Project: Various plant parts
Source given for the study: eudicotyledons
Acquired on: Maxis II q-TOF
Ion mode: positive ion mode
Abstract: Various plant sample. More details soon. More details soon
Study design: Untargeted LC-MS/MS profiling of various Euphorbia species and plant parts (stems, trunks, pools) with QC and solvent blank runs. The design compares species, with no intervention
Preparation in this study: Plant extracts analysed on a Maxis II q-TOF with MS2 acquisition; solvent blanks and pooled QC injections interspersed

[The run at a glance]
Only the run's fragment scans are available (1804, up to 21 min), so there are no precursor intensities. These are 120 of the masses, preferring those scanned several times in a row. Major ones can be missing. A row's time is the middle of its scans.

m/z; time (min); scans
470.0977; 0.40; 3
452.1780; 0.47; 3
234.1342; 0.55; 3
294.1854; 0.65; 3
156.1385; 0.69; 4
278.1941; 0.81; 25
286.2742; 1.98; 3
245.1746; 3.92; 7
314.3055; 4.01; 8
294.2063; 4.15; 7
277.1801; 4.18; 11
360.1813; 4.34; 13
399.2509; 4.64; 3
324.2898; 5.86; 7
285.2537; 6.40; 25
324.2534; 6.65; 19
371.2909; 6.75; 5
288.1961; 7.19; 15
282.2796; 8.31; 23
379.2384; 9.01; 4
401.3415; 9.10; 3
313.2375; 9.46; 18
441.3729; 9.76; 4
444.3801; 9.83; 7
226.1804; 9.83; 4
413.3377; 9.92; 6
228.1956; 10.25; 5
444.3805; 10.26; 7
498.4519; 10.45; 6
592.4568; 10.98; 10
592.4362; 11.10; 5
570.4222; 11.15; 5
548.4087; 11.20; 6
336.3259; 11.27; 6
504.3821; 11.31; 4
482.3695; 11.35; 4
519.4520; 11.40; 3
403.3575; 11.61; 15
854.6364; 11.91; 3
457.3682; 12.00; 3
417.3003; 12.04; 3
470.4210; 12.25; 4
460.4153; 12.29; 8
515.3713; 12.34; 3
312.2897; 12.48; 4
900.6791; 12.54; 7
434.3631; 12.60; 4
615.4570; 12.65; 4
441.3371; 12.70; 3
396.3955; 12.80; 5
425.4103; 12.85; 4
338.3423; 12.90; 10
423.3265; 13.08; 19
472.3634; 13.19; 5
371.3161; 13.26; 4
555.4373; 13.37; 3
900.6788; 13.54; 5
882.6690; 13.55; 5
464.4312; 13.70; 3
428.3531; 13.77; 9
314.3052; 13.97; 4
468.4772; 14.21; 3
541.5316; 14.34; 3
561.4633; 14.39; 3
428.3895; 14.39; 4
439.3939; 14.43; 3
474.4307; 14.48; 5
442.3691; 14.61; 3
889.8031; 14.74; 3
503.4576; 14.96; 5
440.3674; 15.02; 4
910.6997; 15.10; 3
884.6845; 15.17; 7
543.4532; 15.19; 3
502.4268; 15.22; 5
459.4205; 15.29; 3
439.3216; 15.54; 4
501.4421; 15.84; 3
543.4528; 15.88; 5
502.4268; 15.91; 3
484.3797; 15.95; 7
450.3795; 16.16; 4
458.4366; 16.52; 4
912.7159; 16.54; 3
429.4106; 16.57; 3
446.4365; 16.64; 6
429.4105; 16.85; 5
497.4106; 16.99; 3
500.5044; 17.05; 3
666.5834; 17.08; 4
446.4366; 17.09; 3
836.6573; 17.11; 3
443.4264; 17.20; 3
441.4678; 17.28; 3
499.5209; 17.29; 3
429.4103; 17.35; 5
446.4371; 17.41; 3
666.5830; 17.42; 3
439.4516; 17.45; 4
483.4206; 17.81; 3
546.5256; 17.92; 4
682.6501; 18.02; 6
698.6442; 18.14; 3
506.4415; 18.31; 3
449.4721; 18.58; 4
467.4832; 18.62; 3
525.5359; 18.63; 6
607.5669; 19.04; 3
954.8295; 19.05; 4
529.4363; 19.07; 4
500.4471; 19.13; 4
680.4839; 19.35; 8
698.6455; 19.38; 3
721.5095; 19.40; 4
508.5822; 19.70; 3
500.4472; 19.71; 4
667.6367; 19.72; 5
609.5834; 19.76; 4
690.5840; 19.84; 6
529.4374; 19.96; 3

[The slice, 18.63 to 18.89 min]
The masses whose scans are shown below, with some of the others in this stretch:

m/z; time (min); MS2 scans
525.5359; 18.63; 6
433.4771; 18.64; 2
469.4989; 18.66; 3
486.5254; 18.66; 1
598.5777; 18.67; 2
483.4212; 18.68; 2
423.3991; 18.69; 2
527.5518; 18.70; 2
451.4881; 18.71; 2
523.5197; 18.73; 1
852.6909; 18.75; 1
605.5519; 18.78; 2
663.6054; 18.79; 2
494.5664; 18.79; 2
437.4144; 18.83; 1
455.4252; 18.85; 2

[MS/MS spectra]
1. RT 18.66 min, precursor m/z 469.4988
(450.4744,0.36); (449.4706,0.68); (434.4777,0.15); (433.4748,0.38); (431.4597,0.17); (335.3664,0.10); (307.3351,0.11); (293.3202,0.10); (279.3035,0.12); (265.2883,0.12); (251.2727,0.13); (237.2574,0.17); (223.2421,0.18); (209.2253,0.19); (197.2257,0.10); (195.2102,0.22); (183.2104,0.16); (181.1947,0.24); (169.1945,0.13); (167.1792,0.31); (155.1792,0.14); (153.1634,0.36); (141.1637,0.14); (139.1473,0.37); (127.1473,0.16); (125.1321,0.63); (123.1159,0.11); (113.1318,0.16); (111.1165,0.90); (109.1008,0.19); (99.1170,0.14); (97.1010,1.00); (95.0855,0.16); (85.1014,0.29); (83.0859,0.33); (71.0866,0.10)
C31H65O2+; most likely C31H64O2 as [M+H]+. No structure assigned. (p = 0.79). Class: Fatty Acyls.
Peak formulas, by exact mass:
- 83.0859 C6H11+
- 85.1014 C6H13+
- 95.0855 C7H11+
- 97.1010 C7H13+
- 99.1170 C7H15+
- 109.1008 C8H13+
- 111.1165 C8H15+
- 113.1318 C8H17+
- 125.1321 C9H17+
- 127.1473 C9H19+
- 139.1473 C10H19+
- 141.1637 C10H21+
- 153.1634 C11H21+
- 155.1792 C11H23+
- 167.1792 C12H23+
- 169.1945 C12H25+
- 181.1947 C13H25+
- 183.2104 C13H27+
- 195.2102 C14H27+
- 197.2257 C14H29+
- 209.2253 C15H29+
- 223.2421 C16H31+
- 237.2574 C17H33+
- 251.2727 C18H35+
- 433.4748 C31H61+ (loss of 2 H2O)

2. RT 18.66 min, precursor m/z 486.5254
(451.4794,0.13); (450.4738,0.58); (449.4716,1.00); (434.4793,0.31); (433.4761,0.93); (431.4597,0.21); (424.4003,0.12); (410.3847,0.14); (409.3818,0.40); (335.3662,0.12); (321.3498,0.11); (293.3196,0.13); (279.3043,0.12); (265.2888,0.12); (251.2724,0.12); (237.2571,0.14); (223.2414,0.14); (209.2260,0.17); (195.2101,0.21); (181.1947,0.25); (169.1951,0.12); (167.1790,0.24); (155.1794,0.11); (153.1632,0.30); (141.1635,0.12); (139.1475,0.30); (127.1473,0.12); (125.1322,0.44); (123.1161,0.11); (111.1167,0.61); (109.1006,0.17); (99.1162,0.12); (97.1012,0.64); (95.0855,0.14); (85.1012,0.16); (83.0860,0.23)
Comes out with scan 1, and the two masses fit one molecule, C31H64O2, as [M+H]+ there and [M+NH4]+ here. So this ion is probably C31H68NO2+.
Peak formulas, by exact mass:
- 83.0860 C6H11+
- 85.1012 C6H13+
- 95.0855 C7H11+
- 97.1012 C7H13+
- 99.1162 C7H15+
- 109.1006 C8H13+
- 111.1167 C8H15+
- 125.1322 C9H17+
- 127.1473 C9H19+
- 139.1475 C10H19+
- 141.1635 C10H21+
- 153.1632 C11H21+
- 155.1794 C11H23+
- 167.1790 C12H23+
- 169.1951 C12H25+
- 181.1947 C13H25+
- 195.2101 C14H27+
- 209.2260 C15H29+
- 223.2414 C16H31+
- 237.2571 C17H33+
- 251.2724 C18H35+
- 265.2888 C19H37+
- 433.4761 C31H61+ (loss of 2 H2O + NH3)

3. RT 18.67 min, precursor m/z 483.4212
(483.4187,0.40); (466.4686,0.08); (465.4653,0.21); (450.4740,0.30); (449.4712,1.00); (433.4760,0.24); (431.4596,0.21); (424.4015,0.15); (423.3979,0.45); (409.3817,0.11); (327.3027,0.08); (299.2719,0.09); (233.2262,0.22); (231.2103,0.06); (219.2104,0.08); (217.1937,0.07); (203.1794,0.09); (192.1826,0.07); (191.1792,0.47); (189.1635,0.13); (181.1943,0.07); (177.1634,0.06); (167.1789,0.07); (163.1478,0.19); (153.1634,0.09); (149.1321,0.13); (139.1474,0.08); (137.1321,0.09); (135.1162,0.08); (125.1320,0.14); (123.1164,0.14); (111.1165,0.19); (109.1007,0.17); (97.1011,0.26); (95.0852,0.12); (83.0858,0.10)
C33H55O2+; most likely C33H54O2 as [M+H]+. No structure assigned. (p = 0.87). Class: Prenol lipids.
Peak formulas, by exact mass:
- 83.0858 C6H11+
- 95.0852 C7H11+
- 97.1011 C7H13+
- 109.1007 C8H13+
- 111.1165 C8H15+
- 125.1320 C9H17+
- 139.1474 C10H19+
- 153.1634 C11H21+
- 167.1789 C12H23+
- 177.1634 C13H21+
- 181.1943 C13H25+
- 189.1635 C14H21+
- 203.1794 C15H23+
- 217.1937 C16H25+
- 219.2104 C16H27+
- 231.2103 C17H27+
- 233.2262 C17H29+
- 299.2719 C22H35+
- 327.3027 C24H39+
- 409.3817 C30H49+ (loss of C3H6O2)
- 423.3979 C31H51+ (loss of C2H4O2)
- 483.4187 C33H55O2+ (precursor)

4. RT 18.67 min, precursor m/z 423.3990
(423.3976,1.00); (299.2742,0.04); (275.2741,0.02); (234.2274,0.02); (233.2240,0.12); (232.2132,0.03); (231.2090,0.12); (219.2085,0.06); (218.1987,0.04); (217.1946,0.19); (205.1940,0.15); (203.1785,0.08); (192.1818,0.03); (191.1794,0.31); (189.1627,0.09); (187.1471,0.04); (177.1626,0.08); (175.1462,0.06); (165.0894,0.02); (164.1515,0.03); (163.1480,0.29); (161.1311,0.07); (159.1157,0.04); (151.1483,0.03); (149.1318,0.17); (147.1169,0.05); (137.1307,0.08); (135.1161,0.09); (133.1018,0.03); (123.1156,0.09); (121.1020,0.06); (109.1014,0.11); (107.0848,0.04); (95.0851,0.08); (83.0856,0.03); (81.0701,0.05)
Best ion formula, uncertain: C31H51+. (p = 0.80).
Peak formulas, by exact mass:
- 81.0701 C6H9+
- 83.0856 C6H11+
- 95.0851 C7H11+
- 107.0848 C8H11+
- 109.1014 C8H13+
- 133.1018 C10H13+
- 147.1169 C11H15+
- 151.1483 C11H19+
- 159.1157 C12H15+
- 177.1626 C13H21+
- 187.1471 C14H19+
- 189.1627 C14H21+
- 203.1785 C15H23+
- 205.1940 C15H25+
- 217.1946 C16H25+
- 231.2090 C17H27+
- 275.2741 C20H35+
- 299.2742 C22H35+
- 423.3976 C31H51+ (precursor)

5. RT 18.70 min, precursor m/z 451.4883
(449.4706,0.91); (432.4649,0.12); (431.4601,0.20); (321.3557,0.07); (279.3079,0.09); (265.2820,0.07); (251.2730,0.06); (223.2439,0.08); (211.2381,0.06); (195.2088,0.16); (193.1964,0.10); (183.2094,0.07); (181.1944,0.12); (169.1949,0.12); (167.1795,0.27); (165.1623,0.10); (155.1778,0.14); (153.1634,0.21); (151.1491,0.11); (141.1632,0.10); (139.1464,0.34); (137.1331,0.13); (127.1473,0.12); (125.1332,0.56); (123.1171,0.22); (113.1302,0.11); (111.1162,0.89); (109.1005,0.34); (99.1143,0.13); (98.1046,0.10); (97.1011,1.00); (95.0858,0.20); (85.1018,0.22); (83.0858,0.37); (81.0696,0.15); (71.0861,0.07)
Elutes with scan 1, and together they fit one molecule, C31H64O2, as [M+H]+ there and [M+H-H2O]+ here. That would make the ion C31H63O+.
Peak formulas, by exact mass:
- 71.0861 C5H11+
- 81.0696 C6H9+
- 83.0858 C6H11+
- 85.1018 C6H13+
- 95.0858 C7H11+
- 97.1011 C7H13+
- 109.1005 C8H13+
- 111.1162 C8H15+
- 125.1332 C9H17+
- 127.1473 C9H19+
- 141.1632 C10H21+
- 153.1634 C11H21+
- 167.1795 C12H23+
- 169.1949 C12H25+
- 181.1944 C13H25+
- 183.2094 C13H27+
- 251.2730 C18H35+
Ranked candidates for C31H62O [M+H]+:
- 16-Hentriacontanone, CCCCCCCCCCCCCCCC(=O)CCCCCCCCCCCCCCC, p=14%
- hentriacontan-6-one, CCCCCCCCCCCCCCCCCCCCCCCCCC(=O)CCCCC, p=5%
- hentriacontan-3-one, CCCCCCCCCCCCCCCCCCCCCCCCCCCCC(=O)CC, p=4%
- other, p=77%

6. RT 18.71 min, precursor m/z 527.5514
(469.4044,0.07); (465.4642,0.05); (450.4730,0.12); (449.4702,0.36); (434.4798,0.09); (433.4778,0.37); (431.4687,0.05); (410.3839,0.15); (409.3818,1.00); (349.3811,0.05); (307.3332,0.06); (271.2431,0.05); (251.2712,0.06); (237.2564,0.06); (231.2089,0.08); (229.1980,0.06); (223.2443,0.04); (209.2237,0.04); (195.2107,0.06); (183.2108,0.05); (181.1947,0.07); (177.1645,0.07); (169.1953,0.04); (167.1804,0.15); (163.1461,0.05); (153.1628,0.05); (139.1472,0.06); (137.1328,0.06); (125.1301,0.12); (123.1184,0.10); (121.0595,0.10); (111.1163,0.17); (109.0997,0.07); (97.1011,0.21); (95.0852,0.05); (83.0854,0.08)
Best ion formula, uncertain: C33H71N2O2+. Another ion of the same compound would help confirm this. Much of the strong signal is not assigned to this ion.

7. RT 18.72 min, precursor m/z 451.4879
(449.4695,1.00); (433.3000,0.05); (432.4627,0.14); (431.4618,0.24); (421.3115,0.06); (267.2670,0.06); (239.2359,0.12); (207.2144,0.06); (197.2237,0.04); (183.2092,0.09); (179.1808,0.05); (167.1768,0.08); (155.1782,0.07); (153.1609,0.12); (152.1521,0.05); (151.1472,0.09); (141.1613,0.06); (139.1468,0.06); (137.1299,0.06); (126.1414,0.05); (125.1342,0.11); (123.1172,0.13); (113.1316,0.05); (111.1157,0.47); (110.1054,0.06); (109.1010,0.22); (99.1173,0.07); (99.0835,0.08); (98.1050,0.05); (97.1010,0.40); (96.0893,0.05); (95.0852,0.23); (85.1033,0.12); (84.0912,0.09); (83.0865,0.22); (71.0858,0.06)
Comes out with scan 1, and together they fit one molecule, C31H64O2, as [M+H]+ there and [M+H-H2O]+ here. The ion is then C31H63O+.

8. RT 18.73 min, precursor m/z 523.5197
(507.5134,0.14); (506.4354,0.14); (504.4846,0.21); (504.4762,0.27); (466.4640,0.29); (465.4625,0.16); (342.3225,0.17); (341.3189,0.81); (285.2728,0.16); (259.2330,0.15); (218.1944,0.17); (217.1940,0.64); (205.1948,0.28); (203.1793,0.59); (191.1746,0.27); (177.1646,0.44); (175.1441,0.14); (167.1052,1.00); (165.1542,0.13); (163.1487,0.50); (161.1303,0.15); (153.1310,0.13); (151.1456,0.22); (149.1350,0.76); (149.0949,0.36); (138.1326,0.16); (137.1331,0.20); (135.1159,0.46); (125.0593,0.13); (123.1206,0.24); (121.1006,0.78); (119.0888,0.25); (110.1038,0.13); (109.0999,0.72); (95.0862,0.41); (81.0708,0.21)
Best ion formula, uncertain: C33H67N2O2+. Another ion of the same compound would help confirm this.

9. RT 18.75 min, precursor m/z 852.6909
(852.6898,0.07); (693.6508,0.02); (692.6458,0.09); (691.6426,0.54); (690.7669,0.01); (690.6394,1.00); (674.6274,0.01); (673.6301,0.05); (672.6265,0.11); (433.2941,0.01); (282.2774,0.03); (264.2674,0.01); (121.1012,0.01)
C50H94NO9+; most likely C50H93NO9 as [M+H]+. No structure assigned. (p = 0.81). Class: Sphingolipids. This scan alone may not settle the call.
Peak formulas, by exact mass:
- 672.6265 C44H82NO3+
- 690.6394 C44H84NO4+
- 852.6898 C50H94NO9+ (precursor)

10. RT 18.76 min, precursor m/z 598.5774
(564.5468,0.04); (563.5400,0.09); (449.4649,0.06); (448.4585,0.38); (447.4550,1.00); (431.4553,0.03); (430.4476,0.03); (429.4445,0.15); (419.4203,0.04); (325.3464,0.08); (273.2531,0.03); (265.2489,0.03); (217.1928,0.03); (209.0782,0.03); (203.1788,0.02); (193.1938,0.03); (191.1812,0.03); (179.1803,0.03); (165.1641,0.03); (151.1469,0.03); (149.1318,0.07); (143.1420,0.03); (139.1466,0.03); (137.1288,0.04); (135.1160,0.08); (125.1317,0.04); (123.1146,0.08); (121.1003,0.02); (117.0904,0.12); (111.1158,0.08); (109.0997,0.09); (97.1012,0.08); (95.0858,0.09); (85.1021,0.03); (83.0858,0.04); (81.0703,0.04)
Best ion formula, uncertain: C37H76NO4+. Much of the strong signal is not assigned to this ion.

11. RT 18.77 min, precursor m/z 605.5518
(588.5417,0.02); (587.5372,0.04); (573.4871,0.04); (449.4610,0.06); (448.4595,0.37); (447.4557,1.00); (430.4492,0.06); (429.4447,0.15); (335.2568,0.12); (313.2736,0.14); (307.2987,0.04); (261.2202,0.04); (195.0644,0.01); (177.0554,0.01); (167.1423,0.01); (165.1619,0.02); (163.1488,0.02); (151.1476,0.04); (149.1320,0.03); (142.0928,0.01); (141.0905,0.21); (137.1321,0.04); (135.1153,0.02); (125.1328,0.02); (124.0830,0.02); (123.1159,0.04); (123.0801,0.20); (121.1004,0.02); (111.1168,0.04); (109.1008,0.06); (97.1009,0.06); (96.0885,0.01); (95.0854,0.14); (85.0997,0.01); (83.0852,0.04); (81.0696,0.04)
Best ion formula, uncertain: C39H73O4+. (p = 0.65).
Peak formulas, by exact mass:
- 81.0696 C6H9+
- 83.0852 C6H11+
- 95.0854 C7H11+
- 97.1009 C7H13+
- 109.1008 C8H13+
- 111.1168 C8H15+
- 123.0801 C8H11O+
- 141.0905 C8H13O2+
- 307.2987 C21H39O+
- 313.2736 C19H37O3+
- 335.2568 C21H35O3+
- 429.4447 C31H57+
- 447.4557 C31H59O+
- 587.5372 C39H71O3+ (loss of H2O)

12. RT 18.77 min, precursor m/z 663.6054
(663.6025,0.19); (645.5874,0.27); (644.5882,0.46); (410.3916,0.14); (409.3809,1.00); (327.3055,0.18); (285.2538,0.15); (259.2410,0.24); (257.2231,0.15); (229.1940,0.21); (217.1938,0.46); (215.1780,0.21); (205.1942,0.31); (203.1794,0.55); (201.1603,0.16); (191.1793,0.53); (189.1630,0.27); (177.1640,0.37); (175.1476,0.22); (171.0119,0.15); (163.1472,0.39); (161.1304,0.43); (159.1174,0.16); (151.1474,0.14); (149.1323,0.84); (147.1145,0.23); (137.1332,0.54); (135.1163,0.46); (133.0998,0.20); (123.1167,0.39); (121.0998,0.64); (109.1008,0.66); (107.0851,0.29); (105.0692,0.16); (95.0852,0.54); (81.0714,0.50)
C46H79O2+; most likely C46H78O2 as [M+H]+. No structure assigned. (p = 0.91). Class: Prenol lipids.
Peak formulas, by exact mass:
- 95.0852 C7H11+
- 105.0692 C8H9+
- 107.0851 C8H11+
- 109.1008 C8H13+
- 151.1474 C11H19+
- 159.1174 C12H15+
- 175.1476 C13H19+
- 177.1640 C13H21+
- 189.1630 C14H21+
- 203.1794 C15H23+
- 205.1942 C15H25+
- 215.1780 C16H23+
- 217.1938 C16H25+
- 229.1940 C17H25+
- 259.2410 C19H31+
- 327.3055 C24H39+
- 409.3809 C30H49+
- 410.3916 C30H50+•
- 644.5882 C46H76O+•
- 663.6025 C46H79O2+ (precursor)
Ranked candidates for C46H78O2 [M+H]+:
- C=C(C)C1CCC2(C)CCC3(C)C(CCC4C5(C)CCC(OC(=O)CCCCCCCC=CCCCCCC)C(C)(C)C5CCC43C)C12 (in silico), p=6%
- CCCCCCC=CCCCCCCCC(=O)OC1CCC2(C)C(CCC3(C)C2CCC2C4=CC(C)(C)CCC4(C)CCC23C)C1(C)C (in silico), p=5%
- other, p=89%

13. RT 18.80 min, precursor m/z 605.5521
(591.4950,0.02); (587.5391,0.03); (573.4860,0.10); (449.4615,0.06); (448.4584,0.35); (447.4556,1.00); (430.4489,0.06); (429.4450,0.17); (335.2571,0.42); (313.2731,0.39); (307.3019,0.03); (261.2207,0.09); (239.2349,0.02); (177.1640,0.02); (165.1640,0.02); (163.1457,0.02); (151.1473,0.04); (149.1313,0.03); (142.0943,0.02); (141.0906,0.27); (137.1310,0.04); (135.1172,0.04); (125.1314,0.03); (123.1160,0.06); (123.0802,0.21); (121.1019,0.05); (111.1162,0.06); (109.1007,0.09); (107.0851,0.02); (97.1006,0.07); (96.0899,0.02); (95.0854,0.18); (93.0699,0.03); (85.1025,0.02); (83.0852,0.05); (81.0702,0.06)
Best ion formula, uncertain: C39H73O4+. (p = 0.65).
Peak formulas, by exact mass:
- 81.0702 C6H9+
- 83.0852 C6H11+
- 95.0854 C7H11+
- 97.1006 C7H13+
- 109.1007 C8H13+
- 111.1162 C8H15+
- 123.0802 C8H11O+
- 141.0906 C8H13O2+
- 261.2207 C18H29O+
- 313.2731 C19H37O3+
- 335.2571 C21H35O3+
- 429.4450 C31H57+
- 447.4556 C31H59O+

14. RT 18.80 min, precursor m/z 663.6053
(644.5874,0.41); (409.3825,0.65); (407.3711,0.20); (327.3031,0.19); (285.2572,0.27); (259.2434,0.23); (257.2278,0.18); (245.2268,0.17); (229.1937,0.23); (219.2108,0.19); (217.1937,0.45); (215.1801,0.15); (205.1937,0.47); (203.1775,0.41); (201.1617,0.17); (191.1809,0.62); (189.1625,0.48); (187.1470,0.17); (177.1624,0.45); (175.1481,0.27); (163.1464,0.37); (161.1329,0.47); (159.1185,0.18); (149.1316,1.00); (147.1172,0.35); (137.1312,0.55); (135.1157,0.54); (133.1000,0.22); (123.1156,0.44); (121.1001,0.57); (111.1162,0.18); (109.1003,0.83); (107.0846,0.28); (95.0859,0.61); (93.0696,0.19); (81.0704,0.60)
C46H79O2+; most likely C46H78O2 as [M+H]+. No structure assigned. (p = 0.91). Class: Prenol lipids.
Peak formulas, by exact mass:
- 81.0704 C6H9+
- 93.0696 C7H9+
- 95.0859 C7H11+
- 107.0846 C8H11+
- 109.1003 C8H13+
- 111.1162 C8H15+
- 147.1172 C11H15+
- 161.1329 C12H17+
- 175.1481 C13H19+
- 187.1470 C14H19+
- 189.1625 C14H21+
- 205.1937 C15H25+
- 215.1801 C16H23+
- 217.1937 C16H25+
- 219.2108 C16H27+
- 229.1937 C17H25+
- 245.2268 C18H29+
- 285.2572 C21H33+
- 327.3031 C24H39+
- 409.3825 C30H49+
- 644.5874 C46H76O+•
Ranked candidates for C46H78O2 [M+H]+:
- C=C(C)C1CCC2(C)CCC3(C)C(CCC4C5(C)CCC(OC(=O)CCCCCCCC=CCCCCCC)C(C)(C)C5CCC43C)C12 (in silico), p=6%
- CCCCCCC=CCCCCCCCC(=O)OC1CCC2(C)C(CCC3(C)C2CCC2C4=CC(C)(C)CCC4(C)CCC23C)C1(C)C (in silico), p=5%
- other, p=89%

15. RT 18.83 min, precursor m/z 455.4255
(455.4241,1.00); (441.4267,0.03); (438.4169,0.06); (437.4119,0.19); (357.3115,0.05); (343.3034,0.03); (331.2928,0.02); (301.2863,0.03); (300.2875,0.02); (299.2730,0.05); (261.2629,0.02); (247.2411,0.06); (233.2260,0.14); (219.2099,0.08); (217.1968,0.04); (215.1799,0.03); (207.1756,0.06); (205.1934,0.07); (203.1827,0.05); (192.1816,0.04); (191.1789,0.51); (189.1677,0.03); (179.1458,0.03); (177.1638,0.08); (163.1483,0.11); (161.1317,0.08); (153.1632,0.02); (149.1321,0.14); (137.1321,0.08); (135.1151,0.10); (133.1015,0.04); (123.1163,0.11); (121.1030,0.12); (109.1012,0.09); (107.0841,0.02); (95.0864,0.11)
The ion is C32H55O+. (p = 0.99).
Peak formulas, by exact mass:
- 109.1012 C8H13+
- 133.1015 C10H13+
- 153.1632 C11H21+
- 161.1317 C12H17+
- 177.1638 C13H21+
- 215.1799 C16H23+
- 219.2099 C16H27+
- 233.2260 C17H29+
- 247.2411 C18H31+
- 299.2730 C22H35+
- 437.4119 C32H53+ (loss of H2O)
- 455.4241 C32H55O+ (precursor)

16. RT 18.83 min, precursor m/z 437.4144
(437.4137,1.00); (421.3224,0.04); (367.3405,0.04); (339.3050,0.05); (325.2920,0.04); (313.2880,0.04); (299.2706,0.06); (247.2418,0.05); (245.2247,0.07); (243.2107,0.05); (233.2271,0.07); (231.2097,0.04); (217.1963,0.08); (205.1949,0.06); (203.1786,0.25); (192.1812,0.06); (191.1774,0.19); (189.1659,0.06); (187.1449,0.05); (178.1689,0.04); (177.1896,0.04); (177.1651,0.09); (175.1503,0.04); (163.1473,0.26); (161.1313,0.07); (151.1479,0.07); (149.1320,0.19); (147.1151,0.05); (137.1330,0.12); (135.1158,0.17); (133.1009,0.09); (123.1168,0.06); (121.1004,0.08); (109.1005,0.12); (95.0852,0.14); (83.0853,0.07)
Best ion formula, uncertain: C32H53+. Another ion of the same compound would help confirm this. (p = 0.79).
Peak formulas, by exact mass:
- 83.0853 C6H11+
- 95.0852 C7H11+
- 109.1005 C8H13+
- 133.1009 C10H13+
- 151.1479 C11H19+
- 161.1313 C12H17+
- 203.1786 C15H23+
- 205.1949 C15H25+
- 231.2097 C17H27+
- 233.2271 C17H29+
- 243.2107 C18H27+
- 245.2247 C18H29+
- 247.2418 C18H31+
- 313.2880 C23H37+
- 339.3050 C25H39+ (loss of C7H14)
- 437.4137 C32H53+ (precursor)

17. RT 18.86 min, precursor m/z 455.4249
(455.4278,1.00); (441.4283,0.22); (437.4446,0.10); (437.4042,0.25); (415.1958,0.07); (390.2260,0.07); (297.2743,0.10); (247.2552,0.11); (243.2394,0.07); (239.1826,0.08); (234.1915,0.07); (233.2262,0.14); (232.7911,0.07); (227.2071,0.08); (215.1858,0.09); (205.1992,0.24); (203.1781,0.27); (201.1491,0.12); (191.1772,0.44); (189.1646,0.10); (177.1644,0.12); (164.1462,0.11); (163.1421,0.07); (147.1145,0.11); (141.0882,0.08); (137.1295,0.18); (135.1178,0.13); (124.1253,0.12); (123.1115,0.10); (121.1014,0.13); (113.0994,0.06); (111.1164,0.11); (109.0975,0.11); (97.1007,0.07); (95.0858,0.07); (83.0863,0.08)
Low-mass fragments fit 111.1164 C8H15+, 97.1007 C7H13+, 95.0858 C7H11+, 83.0863 C6H11+.

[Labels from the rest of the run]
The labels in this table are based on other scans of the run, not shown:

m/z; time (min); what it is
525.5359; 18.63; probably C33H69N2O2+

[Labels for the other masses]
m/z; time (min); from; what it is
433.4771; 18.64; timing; probably [M+H-2H2O]+ of the molecule that gives 469.4989 (C31H64O2)
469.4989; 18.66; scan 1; probably C31H64O2 [M+H]+
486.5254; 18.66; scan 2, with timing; probably [M+NH4]+ of the molecule that gives 469.4989 (C31H64O2)
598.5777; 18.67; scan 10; tentatively C37H76NO4+ (the spectrum may be mixed)
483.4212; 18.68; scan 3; probably C33H54O2 [M+H]+
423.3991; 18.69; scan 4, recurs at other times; tentatively C31H51+ (perhaps background, or a peak's tail)
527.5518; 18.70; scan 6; tentatively C33H71N2O2+ (the spectrum may be mixed)
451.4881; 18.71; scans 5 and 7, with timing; probably [M+H-H2O]+ of the molecule that gives 469.4989 (C31H64O2)
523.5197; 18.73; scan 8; tentatively C33H67N2O2+
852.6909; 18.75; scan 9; probably C50H93NO9 [M+H]+
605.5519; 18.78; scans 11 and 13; tentatively C39H73O4+
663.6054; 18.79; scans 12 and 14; probably C46H78O2 [M+H]+
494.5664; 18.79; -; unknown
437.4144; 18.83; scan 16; tentatively C32H53+
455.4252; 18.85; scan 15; C32H55O+

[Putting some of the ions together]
- At 18.66 min, 4 masses probably come from one molecule, C31H64O2: 469.4989 [M+H]+, 486.5254 [M+NH4]+, 451.4881 [M+H-H2O]+ and 433.4771 [M+H-2H2O]+.